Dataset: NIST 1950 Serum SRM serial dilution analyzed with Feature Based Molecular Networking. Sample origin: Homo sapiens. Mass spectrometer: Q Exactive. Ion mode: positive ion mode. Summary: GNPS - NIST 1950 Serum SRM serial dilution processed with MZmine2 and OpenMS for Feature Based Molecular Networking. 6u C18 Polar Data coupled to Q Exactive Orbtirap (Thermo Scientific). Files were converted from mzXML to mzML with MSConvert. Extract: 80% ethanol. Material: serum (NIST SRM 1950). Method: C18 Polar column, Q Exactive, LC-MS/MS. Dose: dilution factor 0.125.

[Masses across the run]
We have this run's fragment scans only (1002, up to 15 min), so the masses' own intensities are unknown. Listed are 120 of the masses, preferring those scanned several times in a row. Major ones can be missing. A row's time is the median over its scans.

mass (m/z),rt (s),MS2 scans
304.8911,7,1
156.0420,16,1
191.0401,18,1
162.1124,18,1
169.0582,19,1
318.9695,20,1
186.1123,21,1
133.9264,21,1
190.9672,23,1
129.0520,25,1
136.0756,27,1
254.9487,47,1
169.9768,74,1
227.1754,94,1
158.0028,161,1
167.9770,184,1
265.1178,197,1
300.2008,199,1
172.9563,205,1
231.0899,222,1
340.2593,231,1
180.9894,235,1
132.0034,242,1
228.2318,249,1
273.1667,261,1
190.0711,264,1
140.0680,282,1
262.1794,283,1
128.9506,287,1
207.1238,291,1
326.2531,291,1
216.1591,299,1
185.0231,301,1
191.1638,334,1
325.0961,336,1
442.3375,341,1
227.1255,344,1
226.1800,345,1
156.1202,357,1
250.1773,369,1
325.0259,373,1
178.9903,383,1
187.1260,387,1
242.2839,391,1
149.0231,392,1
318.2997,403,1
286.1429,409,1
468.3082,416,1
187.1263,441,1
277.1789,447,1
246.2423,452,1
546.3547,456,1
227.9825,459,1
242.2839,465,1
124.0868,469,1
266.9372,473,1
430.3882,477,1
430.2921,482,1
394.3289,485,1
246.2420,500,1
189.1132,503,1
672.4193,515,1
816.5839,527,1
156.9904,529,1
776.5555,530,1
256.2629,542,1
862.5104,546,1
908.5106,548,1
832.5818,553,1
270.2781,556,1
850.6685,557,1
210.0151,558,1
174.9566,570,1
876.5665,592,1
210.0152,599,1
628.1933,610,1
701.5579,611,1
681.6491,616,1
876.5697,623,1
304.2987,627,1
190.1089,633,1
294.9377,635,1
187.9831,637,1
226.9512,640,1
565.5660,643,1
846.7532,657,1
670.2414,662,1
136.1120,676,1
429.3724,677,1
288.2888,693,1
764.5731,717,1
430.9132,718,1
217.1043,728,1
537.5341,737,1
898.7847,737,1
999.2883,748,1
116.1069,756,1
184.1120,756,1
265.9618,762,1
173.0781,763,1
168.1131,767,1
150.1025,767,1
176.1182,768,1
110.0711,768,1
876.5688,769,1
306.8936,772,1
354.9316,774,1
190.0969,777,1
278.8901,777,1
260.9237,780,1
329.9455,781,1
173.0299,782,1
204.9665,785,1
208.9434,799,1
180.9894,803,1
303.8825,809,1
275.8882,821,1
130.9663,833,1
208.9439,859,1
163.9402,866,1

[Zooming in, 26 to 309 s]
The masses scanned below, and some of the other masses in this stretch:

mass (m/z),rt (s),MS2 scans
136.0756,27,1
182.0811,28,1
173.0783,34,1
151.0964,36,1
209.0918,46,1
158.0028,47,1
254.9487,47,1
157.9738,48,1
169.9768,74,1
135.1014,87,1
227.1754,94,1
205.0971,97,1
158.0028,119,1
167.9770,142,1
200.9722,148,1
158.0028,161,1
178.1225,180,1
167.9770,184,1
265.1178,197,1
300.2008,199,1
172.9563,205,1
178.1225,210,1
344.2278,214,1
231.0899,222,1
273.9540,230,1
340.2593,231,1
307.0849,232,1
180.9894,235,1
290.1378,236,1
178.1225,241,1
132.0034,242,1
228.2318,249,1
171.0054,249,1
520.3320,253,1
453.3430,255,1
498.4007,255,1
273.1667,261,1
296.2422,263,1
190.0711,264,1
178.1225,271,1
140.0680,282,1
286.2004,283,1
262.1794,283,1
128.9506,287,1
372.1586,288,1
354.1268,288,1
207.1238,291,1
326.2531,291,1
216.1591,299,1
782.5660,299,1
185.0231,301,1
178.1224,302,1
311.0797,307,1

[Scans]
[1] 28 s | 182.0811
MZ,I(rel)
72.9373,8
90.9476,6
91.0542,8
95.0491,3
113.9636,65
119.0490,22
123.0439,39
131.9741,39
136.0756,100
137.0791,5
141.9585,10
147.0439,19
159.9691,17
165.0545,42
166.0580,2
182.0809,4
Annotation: [M+H]+ of C9H11NO3: Tyrosine, NC(Cc1ccc(O)cc1)C(=O)O. Confidence 0.95. Class: Carboxylic acids and derivatives.
Candidates for C9H11NO3 [M+H]+, with the chance of each: 0.95 Tyrosine, NC(Cc1ccc(O)cc1)C(=O)O | 0.05 other
Annotated peaks: 182.0809 C9H12NO3+ (precursor) | 165.0545 C9H9O3+ (NH3 lost) | 147.0439 C9H7O2+ (H2O + NH3 lost) | 136.0756 C8H10NO+ tyrosine immonium | 123.0439 C7H7O2+ (C2H5NO lost) | 119.0490 C8H7O+ (CH5NO2 lost) | 91.0542 C7H7+ benzyl/tropylium

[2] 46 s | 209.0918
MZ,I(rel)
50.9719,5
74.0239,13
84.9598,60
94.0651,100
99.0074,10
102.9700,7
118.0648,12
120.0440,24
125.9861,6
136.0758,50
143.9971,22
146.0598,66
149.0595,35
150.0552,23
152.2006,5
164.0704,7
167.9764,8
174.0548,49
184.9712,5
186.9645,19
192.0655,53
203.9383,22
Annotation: [M+H]+ of C10H12N2O3: Kynurenine, Nc1ccccc1C(=O)CC(N)C(=O)O. Confidence 0.95. Class: Organooxygen compounds.
Candidates for C10H12N2O3 [M+H]+, with the chance of each: 0.95 Kynurenine, Nc1ccccc1C(=O)CC(N)C(=O)O | 0.05 other
Annotated peaks: 192.0655 C10H10NO3+ (NH3 lost) | 174.0548 C10H8NO2+ (H2O + NH3 lost) | 164.0704 C9H10NO2+ (CH3NO lost) | 150.0552 C8H8NO2+ (C2H5NO lost) | 149.0595 C9H9O2+ (CH4N2O lost) | 146.0598 C9H8NO+ (CH5NO2 lost) | 136.0758 C8H10NO+ (piece *CC(=O)c1ccccc1N) | 120.0440 C7H6NO+ (piece *C(=O)c1ccccc1N) | 118.0648 C8H8N+ (C2H5NO3 lost) | 99.0074 C4H3O3+ (C6H10N2 lost) | 94.0651 C6H8N+ (piece *c1ccccc1N) | 74.0239 C2H4NO2+ (C8H9NO lost)

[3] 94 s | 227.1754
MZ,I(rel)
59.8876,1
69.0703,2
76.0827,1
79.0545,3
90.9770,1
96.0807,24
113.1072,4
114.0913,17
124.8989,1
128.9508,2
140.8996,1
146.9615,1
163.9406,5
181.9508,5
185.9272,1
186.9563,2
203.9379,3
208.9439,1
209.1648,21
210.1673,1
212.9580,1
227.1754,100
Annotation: The ion is C12H23N2O2+. Confidence 0.99.
Annotated peaks: 227.1754 C12H23N2O2+ (precursor) | 209.1648 C12H21N2O+ (H2O lost) | 114.0913 C6H12NO+ (C6H11NO lost) | 113.1072 C6H13N2+ (C6H10O2 lost) | 96.0807 C6H10N+ (C6H13NO2 lost) | 79.0545 C6H7+ (C6H16N2O2 lost) | 69.0703 C5H9+ (C7H14N2O2 lost)

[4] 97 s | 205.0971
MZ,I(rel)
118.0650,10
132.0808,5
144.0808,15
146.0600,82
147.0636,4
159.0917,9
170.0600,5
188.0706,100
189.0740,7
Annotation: Tryptophan, C11H12N2O2, [M+H]+, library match (level 2). SMILES NC(Cc1c[nH]c2ccccc12)C(=O)O The isomer O=C(O)CNCc1c[nH]c2ccccc12 fits about as well. Class: Indoles and derivatives.
Annotated peaks: 188.0706 C11H10NO2+ (NH3 lost) | 170.0600 C11H8NO+ (H2O + NH3 lost) | 159.0917 C10H11N2+ (CH2O2 lost) | 146.0600 C9H8NO+ (C2H5NO lost) | 144.0808 C10H10N+ (CH3NO2 lost) | 132.0808 C9H10N+ (C2H3NO2 lost) | 118.0650 C8H8N+ (C3H5NO2 lost)

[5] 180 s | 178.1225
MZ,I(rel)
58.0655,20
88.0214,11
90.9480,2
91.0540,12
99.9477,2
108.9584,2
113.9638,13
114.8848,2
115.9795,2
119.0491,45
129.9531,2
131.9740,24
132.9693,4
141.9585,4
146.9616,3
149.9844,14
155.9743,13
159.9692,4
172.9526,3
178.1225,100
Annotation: The ion is C11H16NO+. Confidence 0.99.
Annotated peaks: 178.1225 C11H16NO+ (precursor) | 119.0491 C8H7O+ (C3H9N lost) | 91.0540 C7H7+ (C4H9NO lost) | 58.0655 C3H8N+ (C8H8O lost)

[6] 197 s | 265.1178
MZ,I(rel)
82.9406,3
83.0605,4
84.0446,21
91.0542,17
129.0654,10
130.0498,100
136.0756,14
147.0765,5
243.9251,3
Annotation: Neutral formula C13H16N2O4 ([M+H]+); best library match Phenylacetylglutamine, SMILES NC(=O)CCC(NC(=O)Cc1ccccc1)C(=O)O.
Annotated peaks: 147.0765 C5H11N2O3+ (piece *NC(CCC(N)=O)C(=O)O) | 136.0756 C8H10NO+ (piece *NC(=O)Cc1ccccc1) | 130.0498 C5H8NO3+ (piece *C(CCC(N)=O)C(=O)O) | 129.0654 C5H9N2O2+ (C8H8O2 lost) | 91.0542 C7H7+ benzyl/tropylium | 84.0446 C4H6NO+ (C9H11NO3 lost) | 83.0605 C4H7N2+ (C9H10O4 lost)

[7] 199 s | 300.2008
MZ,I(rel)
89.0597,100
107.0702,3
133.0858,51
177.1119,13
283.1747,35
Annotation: [M+NH4]+ of C12H26O7: Hexaethylene glycol, OCCOCCOCCOCCOCCOCCO. Confidence 0.95.
Candidates for C12H26O7 [M+NH4]+, with the chance of each: 0.95 Hexaethylene glycol, OCCOCCOCCOCCOCCOCCO | 0.05 other
Annotated peaks: 283.1747 C12H27O7+ (NH3 lost) | 133.0858 C6H13O3+ (piece *CCOCCOCCO) | 89.0597 C4H9O2+ (piece *CCOCCO)

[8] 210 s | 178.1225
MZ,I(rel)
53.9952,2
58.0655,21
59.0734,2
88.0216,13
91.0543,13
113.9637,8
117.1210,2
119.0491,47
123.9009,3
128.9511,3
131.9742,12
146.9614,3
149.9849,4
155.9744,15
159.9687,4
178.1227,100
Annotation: The ion is C11H16NO+. Confidence 1.00.
Candidates for C11H16NO [M]+, with the chance of each: 0.14 (2-formylphenyl)methyl-trimethylazanium, C[N+](C)(C)Cc1ccccc1C=O | 0.14 trimethyl(phenacyl)azanium, C[N+](C)(C)CC(=O)c1ccccc1 | 0.11 (3-formylphenyl)methyl-trimethylazanium, C[N+](C)(C)Cc1cccc(C=O)c1 | 0.07 (4-formylphenyl)methyl-trimethylazanium, C[N+](C)(C)Cc1ccc(C=O)cc1 | 0.54 other
Annotated peaks: 178.1227 C11H16NO+ (precursor) | 119.0491 C8H7O+ (C3H9N lost) | 91.0543 C7H7+ (C4H9NO lost) | 58.0655 C3H8N+ (C8H8O lost)

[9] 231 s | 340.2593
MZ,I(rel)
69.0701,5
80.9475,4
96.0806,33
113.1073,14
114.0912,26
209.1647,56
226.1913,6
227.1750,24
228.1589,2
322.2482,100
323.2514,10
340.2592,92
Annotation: The ion is C18H34N3O3+. Confidence 0.99.
Annotated peaks: 340.2592 C18H34N3O3+ (precursor) | 322.2482 C18H32N3O2+ (H2O lost) | 227.1750 C12H23N2O2+ (C6H11NO lost) | 226.1913 C12H24N3O+ (C6H10O2 lost) | 209.1647 C12H21N2O+ (C6H13NO2 lost) | 114.0912 C6H12NO+ | 113.1073 C6H13N2+ | 96.0806 C6H10N+ | 69.0701 C5H9+

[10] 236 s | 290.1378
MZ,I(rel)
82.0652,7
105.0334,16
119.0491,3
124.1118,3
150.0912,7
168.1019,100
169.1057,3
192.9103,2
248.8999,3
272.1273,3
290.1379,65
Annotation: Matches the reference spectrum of Benzoylecgonine. Formula C16H19NO4, ion [M+H]+, structure CN1C2CCC1C(C(=O)O)C(OC(=O)c1ccccc1)C2. Compound class: Benzenoids > Benzene and substituted derivatives.
Annotated peaks: 290.1379 C16H20NO4+ (precursor) | 272.1273 C16H18NO3+ (H2O lost) | 168.1019 C9H14NO2+ (piece *C1CC2CCC(C1C(=O)O)N2C) | 150.0912 C9H12NO+ (C7H8O3 lost) | 124.1118 C8H14N+ (C8H6O4 lost) | 119.0491 C8H7O+ (C8H13NO3 lost) | 105.0334 C7H5O+ benzoyl | 82.0652 C5H8N+

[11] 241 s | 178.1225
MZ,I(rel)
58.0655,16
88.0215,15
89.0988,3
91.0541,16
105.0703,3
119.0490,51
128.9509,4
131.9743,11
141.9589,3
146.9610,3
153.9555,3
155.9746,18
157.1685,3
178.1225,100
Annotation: The ion is C11H16NO+. Confidence 1.00.
Candidates for C11H16NO [M]+, with the chance of each: 0.23 trimethyl(phenacyl)azanium, C[N+](C)(C)CC(=O)c1ccccc1 | 0.18 (3-formylphenyl)methyl-trimethylazanium, C[N+](C)(C)Cc1cccc(C=O)c1 | 0.17 (2-formylphenyl)methyl-trimethylazanium, C[N+](C)(C)Cc1ccccc1C=O | 0.04 (4-formylphenyl)methyl-trimethylazanium, C[N+](C)(C)Cc1ccc(C=O)cc1 | 0.38 other
Annotated peaks: 178.1225 C11H16NO+ (precursor) | 119.0490 C8H7O+ (C3H9N lost) | 105.0703 C8H9+ (C3H7NO lost) | 91.0541 C7H7+ (C4H9NO lost) | 58.0655 C3H8N+ (C8H8O lost)

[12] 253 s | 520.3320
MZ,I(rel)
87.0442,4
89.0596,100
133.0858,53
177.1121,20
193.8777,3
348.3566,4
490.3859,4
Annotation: [M+NH4]+ of C22H46O12: undecaethylene glycol, OCCOCCOCCOCCOCCOCCOCCOCCOCCOCCOCCO. Confidence 0.95.
Candidates for C22H46O12 [M+NH4]+, with the chance of each: 0.95 undecaethylene glycol, OCCOCCOCCOCCOCCOCCOCCOCCOCCOCCOCCO | 0.05 other
Annotated peaks: 177.1121 C8H17O4+ (piece *CCOCCOCCOCCO) | 133.0858 C6H13O3+ (piece *CCOCCOCCO) | 89.0596 C4H9O2+ (piece *CCOCCO) | 87.0442 C4H7O2+

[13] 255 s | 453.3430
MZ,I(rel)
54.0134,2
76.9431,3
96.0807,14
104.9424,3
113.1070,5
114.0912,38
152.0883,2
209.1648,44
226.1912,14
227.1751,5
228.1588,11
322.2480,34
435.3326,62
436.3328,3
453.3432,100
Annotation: The ion is C24H45N4O4+. Confidence 0.99. Class: Lactams.
Annotated peaks: 453.3432 C24H45N4O4+ (precursor) | 435.3326 C24H43N4O3+ (H2O lost) | 322.2480 C18H32N3O2+ (C6H13NO2 lost) | 228.1588 C12H22NO3+ | 227.1751 C12H23N2O2+ | 226.1912 C12H24N3O+ | 209.1648 C12H21N2O+ | 114.0912 C6H12NO+ | 113.1070 C6H13N2+ | 96.0807 C6H10N+

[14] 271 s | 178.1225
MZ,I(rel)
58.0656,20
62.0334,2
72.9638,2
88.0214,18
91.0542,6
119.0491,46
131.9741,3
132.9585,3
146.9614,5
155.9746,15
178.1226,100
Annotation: The ion is C11H16NO+. Confidence 1.00.
Candidates for C11H16NO [M]+, with the chance of each: 0.23 trimethyl(phenacyl)azanium, C[N+](C)(C)CC(=O)c1ccccc1 | 0.18 (3-formylphenyl)methyl-trimethylazanium, C[N+](C)(C)Cc1cccc(C=O)c1 | 0.17 (2-formylphenyl)methyl-trimethylazanium, C[N+](C)(C)Cc1ccccc1C=O | 0.04 (4-formylphenyl)methyl-trimethylazanium, C[N+](C)(C)Cc1ccc(C=O)cc1 | 0.38 other
Annotated peaks: 178.1226 C11H16NO+ (precursor) | 119.0491 C8H7O+ (C3H9N lost) | 91.0542 C7H7+ (C4H9NO lost) | 58.0656 C3H8N+ (C8H8O lost)

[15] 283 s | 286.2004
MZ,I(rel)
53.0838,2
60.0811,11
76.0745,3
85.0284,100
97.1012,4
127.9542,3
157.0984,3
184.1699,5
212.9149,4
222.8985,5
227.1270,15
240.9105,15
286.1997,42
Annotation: Fragments are those of a acylcarnitine. Mass fits CAR 8:1, C15H27NO4, as [M+H]+. Double-bond position and branching are not determined.
Annotated peaks: 286.1997 C15H28NO4+ (precursor) | 227.1270 C12H19O4+ (C3H9N lost) | 184.1699 C11H22NO+ (C4H6O3 lost) | 85.0284 C4H5O2+ | 60.0811 C3H10N+

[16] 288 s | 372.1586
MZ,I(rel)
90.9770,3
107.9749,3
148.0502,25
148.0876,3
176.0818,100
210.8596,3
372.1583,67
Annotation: [M+H]+ of C19H22ClN5O: Trazodone, O=c1n(CCCN2CCN(c3cccc(Cl)c3)CC2)nc2ccccn12. Confidence 0.99. Class: Diazinanes.
Candidates for C19H22ClN5O [M+H]+, with the chance of each: 0.99 Trazodone, O=c1n(CCCN2CCN(c3cccc(Cl)c3)CC2)nc2ccccn12 | 0.01 other
Annotated peaks: 372.1583 C19H23ClN5O+ (precursor) | 176.0818 C9H10N3O+ (piece *CCCn1nc2ccccn2c1=O) | 148.0502 C7H6N3O+ (piece *Cn1nc2ccccn2c1=O)

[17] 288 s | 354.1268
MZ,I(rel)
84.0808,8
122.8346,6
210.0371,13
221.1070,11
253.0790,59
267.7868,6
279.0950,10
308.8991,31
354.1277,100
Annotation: Ion C19H20N3O2S+, likely [M+H]+ of C19H19N3O2S; structure open. Confidence 0.95. Class: Benzothiazepines.
Candidates for C19H19N3O2S [M+H]+, with the chance of each: 0.20 O=C(O)CN1CCN(C2=Nc3ccccc3Sc3ccccc32)CC1 (in silico) | 0.80 other
Annotated peaks: 354.1277 C19H20N3O2S+ (precursor) | 279.0950 C17H15N2S+ (C2H5NO2 lost) | 253.0790 C15H13N2S+ (C4H7NO2 lost) | 221.1070 C15H13N2+ (C4H7NO2S lost) | 210.0371 C13H8NS+ (C6H12N2O2 lost) | 84.0808 C5H10N+

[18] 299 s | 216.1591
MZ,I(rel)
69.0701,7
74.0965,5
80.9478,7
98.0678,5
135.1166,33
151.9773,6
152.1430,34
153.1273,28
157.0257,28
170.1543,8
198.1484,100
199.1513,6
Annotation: Ion C11H22NO3+, likely [M+H]+ of C11H21NO3; structure open. Confidence 0.96.
Annotated peaks: 198.1484 C11H20NO2+ (H2O lost) | 170.1543 C10H20NO+ (CH2O2 lost) | 153.1273 C10H17O+ (CH5NO2 lost) | 152.1430 C10H18N+ (CH2O2 + H2O lost) | 135.1166 C10H15+ | 74.0965 C4H12N+ (C7H10O3 lost) | 69.0701 C5H9+ (C6H13NO3 lost)

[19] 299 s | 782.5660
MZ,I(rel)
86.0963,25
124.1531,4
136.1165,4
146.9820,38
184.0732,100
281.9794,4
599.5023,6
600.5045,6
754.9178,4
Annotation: The ion is C42H82NNaO8P+. Confidence 0.95. Class: Glycerophospholipids.
Annotated peaks: 146.9820 C2H5NaO4P+ | 86.0963 C5H12N+

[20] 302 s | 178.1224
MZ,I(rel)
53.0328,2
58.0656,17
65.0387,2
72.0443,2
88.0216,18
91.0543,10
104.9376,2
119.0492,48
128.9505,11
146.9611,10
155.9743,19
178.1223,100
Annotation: The ion is C11H16NO+. Confidence 1.00.
Candidates for C11H16NO [M]+, with the chance of each: 0.23 trimethyl(phenacyl)azanium, C[N+](C)(C)CC(=O)c1ccccc1 | 0.18 (3-formylphenyl)methyl-trimethylazanium, C[N+](C)(C)Cc1cccc(C=O)c1 | 0.17 (2-formylphenyl)methyl-trimethylazanium, C[N+](C)(C)Cc1ccccc1C=O | 0.04 (4-formylphenyl)methyl-trimethylazanium, C[N+](C)(C)Cc1ccc(C=O)cc1 | 0.38 other
Annotated peaks: 178.1223 C11H16NO+ (precursor) | 119.0492 C8H7O+ (C3H9N lost) | 91.0543 C7H7+ (C4H9NO lost) | 72.0443 C3H6NO+ (C8H10 lost) | 65.0387 C5H5+ (C6H11NO lost) | 58.0656 C3H8N+ (C8H8O lost)

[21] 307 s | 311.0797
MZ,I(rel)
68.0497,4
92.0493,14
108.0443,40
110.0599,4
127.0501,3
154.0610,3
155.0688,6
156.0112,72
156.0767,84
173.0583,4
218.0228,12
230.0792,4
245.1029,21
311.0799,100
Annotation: Neutral formula C12H14N4O4S ([M+H]+); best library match Sulfadimethoxine, SMILES COc1cc(NS(=O)(=O)c2ccc(N)cc2)nc(OC)n1. Could also be Sulfadoxine (COc1ncnc(NS(=O)(=O)c2ccc(N)cc2)c1OC).
Annotated peaks: 311.0799 C12H15N4O4S+ (precursor) | 245.1029 C12H13N4O2+ (H2O2S lost) | 218.0228 C6H8N3O4S+ (C6H7N lost) | 156.0767 C6H10N3O2+ (C6H5NO2S lost) | 156.0112 C6H6NO2S+ (C6H9N3O2 lost) | 154.0610 C6H8N3O2+ (C6H7NO2S lost) | 127.0501 C5H7N2O2+ (C7H8N2O2S lost) | 110.0599 C6H8NO+ | 108.0443 C6H6NO+ | 92.0493 C6H6N+

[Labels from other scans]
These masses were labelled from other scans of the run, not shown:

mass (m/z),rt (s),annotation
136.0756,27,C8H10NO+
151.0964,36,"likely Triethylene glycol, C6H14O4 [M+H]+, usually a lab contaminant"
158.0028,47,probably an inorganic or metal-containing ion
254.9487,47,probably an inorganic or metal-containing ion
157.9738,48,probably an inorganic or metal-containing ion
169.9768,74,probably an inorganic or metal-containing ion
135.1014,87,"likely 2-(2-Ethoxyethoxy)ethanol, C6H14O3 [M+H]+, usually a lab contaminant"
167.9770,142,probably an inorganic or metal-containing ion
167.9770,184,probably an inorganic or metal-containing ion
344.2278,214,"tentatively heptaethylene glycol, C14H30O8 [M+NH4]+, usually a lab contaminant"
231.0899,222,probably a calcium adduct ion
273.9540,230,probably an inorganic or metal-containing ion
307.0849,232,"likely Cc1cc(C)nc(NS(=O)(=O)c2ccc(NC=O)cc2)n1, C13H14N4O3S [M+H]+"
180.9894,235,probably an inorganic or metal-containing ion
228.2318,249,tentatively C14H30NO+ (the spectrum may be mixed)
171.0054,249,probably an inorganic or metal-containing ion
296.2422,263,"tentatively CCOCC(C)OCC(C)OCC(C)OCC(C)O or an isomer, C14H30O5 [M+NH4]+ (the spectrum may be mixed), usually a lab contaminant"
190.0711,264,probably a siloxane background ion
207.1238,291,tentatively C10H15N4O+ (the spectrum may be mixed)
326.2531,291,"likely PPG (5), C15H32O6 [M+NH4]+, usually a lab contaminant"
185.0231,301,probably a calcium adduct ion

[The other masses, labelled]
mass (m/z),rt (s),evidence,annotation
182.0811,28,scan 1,"Tyrosine, C9H11NO3 [M+H]+"
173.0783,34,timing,"probably [M+Na]+ of the molecule that gives 151.0964 (likely Triethylene glycol), usually a lab contaminant"
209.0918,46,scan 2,"Kynurenine, C10H12N2O3 [M+H]+"
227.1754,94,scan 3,C12H23N2O2+
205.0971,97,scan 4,"putatively Tryptophan or an isomer, C11H12N2O2 [M+H]+"
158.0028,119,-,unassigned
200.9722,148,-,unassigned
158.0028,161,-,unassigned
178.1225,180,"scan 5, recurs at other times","C11H16NO+ (perhaps background, or a peak's tail)"
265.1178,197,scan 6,"putatively Phenylacetylglutamine, C13H16N2O4 [M+H]+"
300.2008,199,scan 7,"Hexaethylene glycol, C12H26O7 [M+NH4]+, usually a lab contaminant"
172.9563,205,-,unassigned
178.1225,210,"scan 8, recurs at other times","C11H16NO+ (perhaps background, or a peak's tail)"
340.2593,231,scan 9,C18H34N3O3+
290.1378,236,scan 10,"putatively Benzoylecgonine, C16H19NO4 [M+H]+"
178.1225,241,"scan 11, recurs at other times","C11H16NO+ (perhaps background, or a peak's tail)"
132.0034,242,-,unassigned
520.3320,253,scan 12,"undecaethylene glycol, C22H46O12 [M+NH4]+, usually a lab contaminant"
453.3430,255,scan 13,C24H45N4O4+
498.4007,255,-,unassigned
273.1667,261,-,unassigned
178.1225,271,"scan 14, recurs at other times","C11H16NO+ (perhaps background, or a peak's tail)"
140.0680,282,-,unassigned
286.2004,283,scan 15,"CAR 8:1, C15H27NO4 [M+H]+"
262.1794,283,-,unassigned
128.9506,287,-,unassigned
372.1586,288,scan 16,"Trazodone, C19H22ClN5O [M+H]+"
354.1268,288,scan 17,probably C19H19N3O2S [M+H]+
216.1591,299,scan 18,probably C11H21NO3 [M+H]+
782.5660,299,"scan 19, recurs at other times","C42H82NNaO8P+ (perhaps background, or a peak's tail)"
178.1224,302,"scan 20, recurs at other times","C11H16NO+ (perhaps background, or a peak's tail)"
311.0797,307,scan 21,"putatively Sulfadimethoxine or an isomer, C12H14N4O4S [M+H]+, often an added standard"

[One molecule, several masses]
- At 36 s, 2 masses probably come from one molecule, likely Triethylene glycol (C6H14O4), usually a lab contaminant: 151.0964 [M+H]+ and 173.0783 [M+Na]+.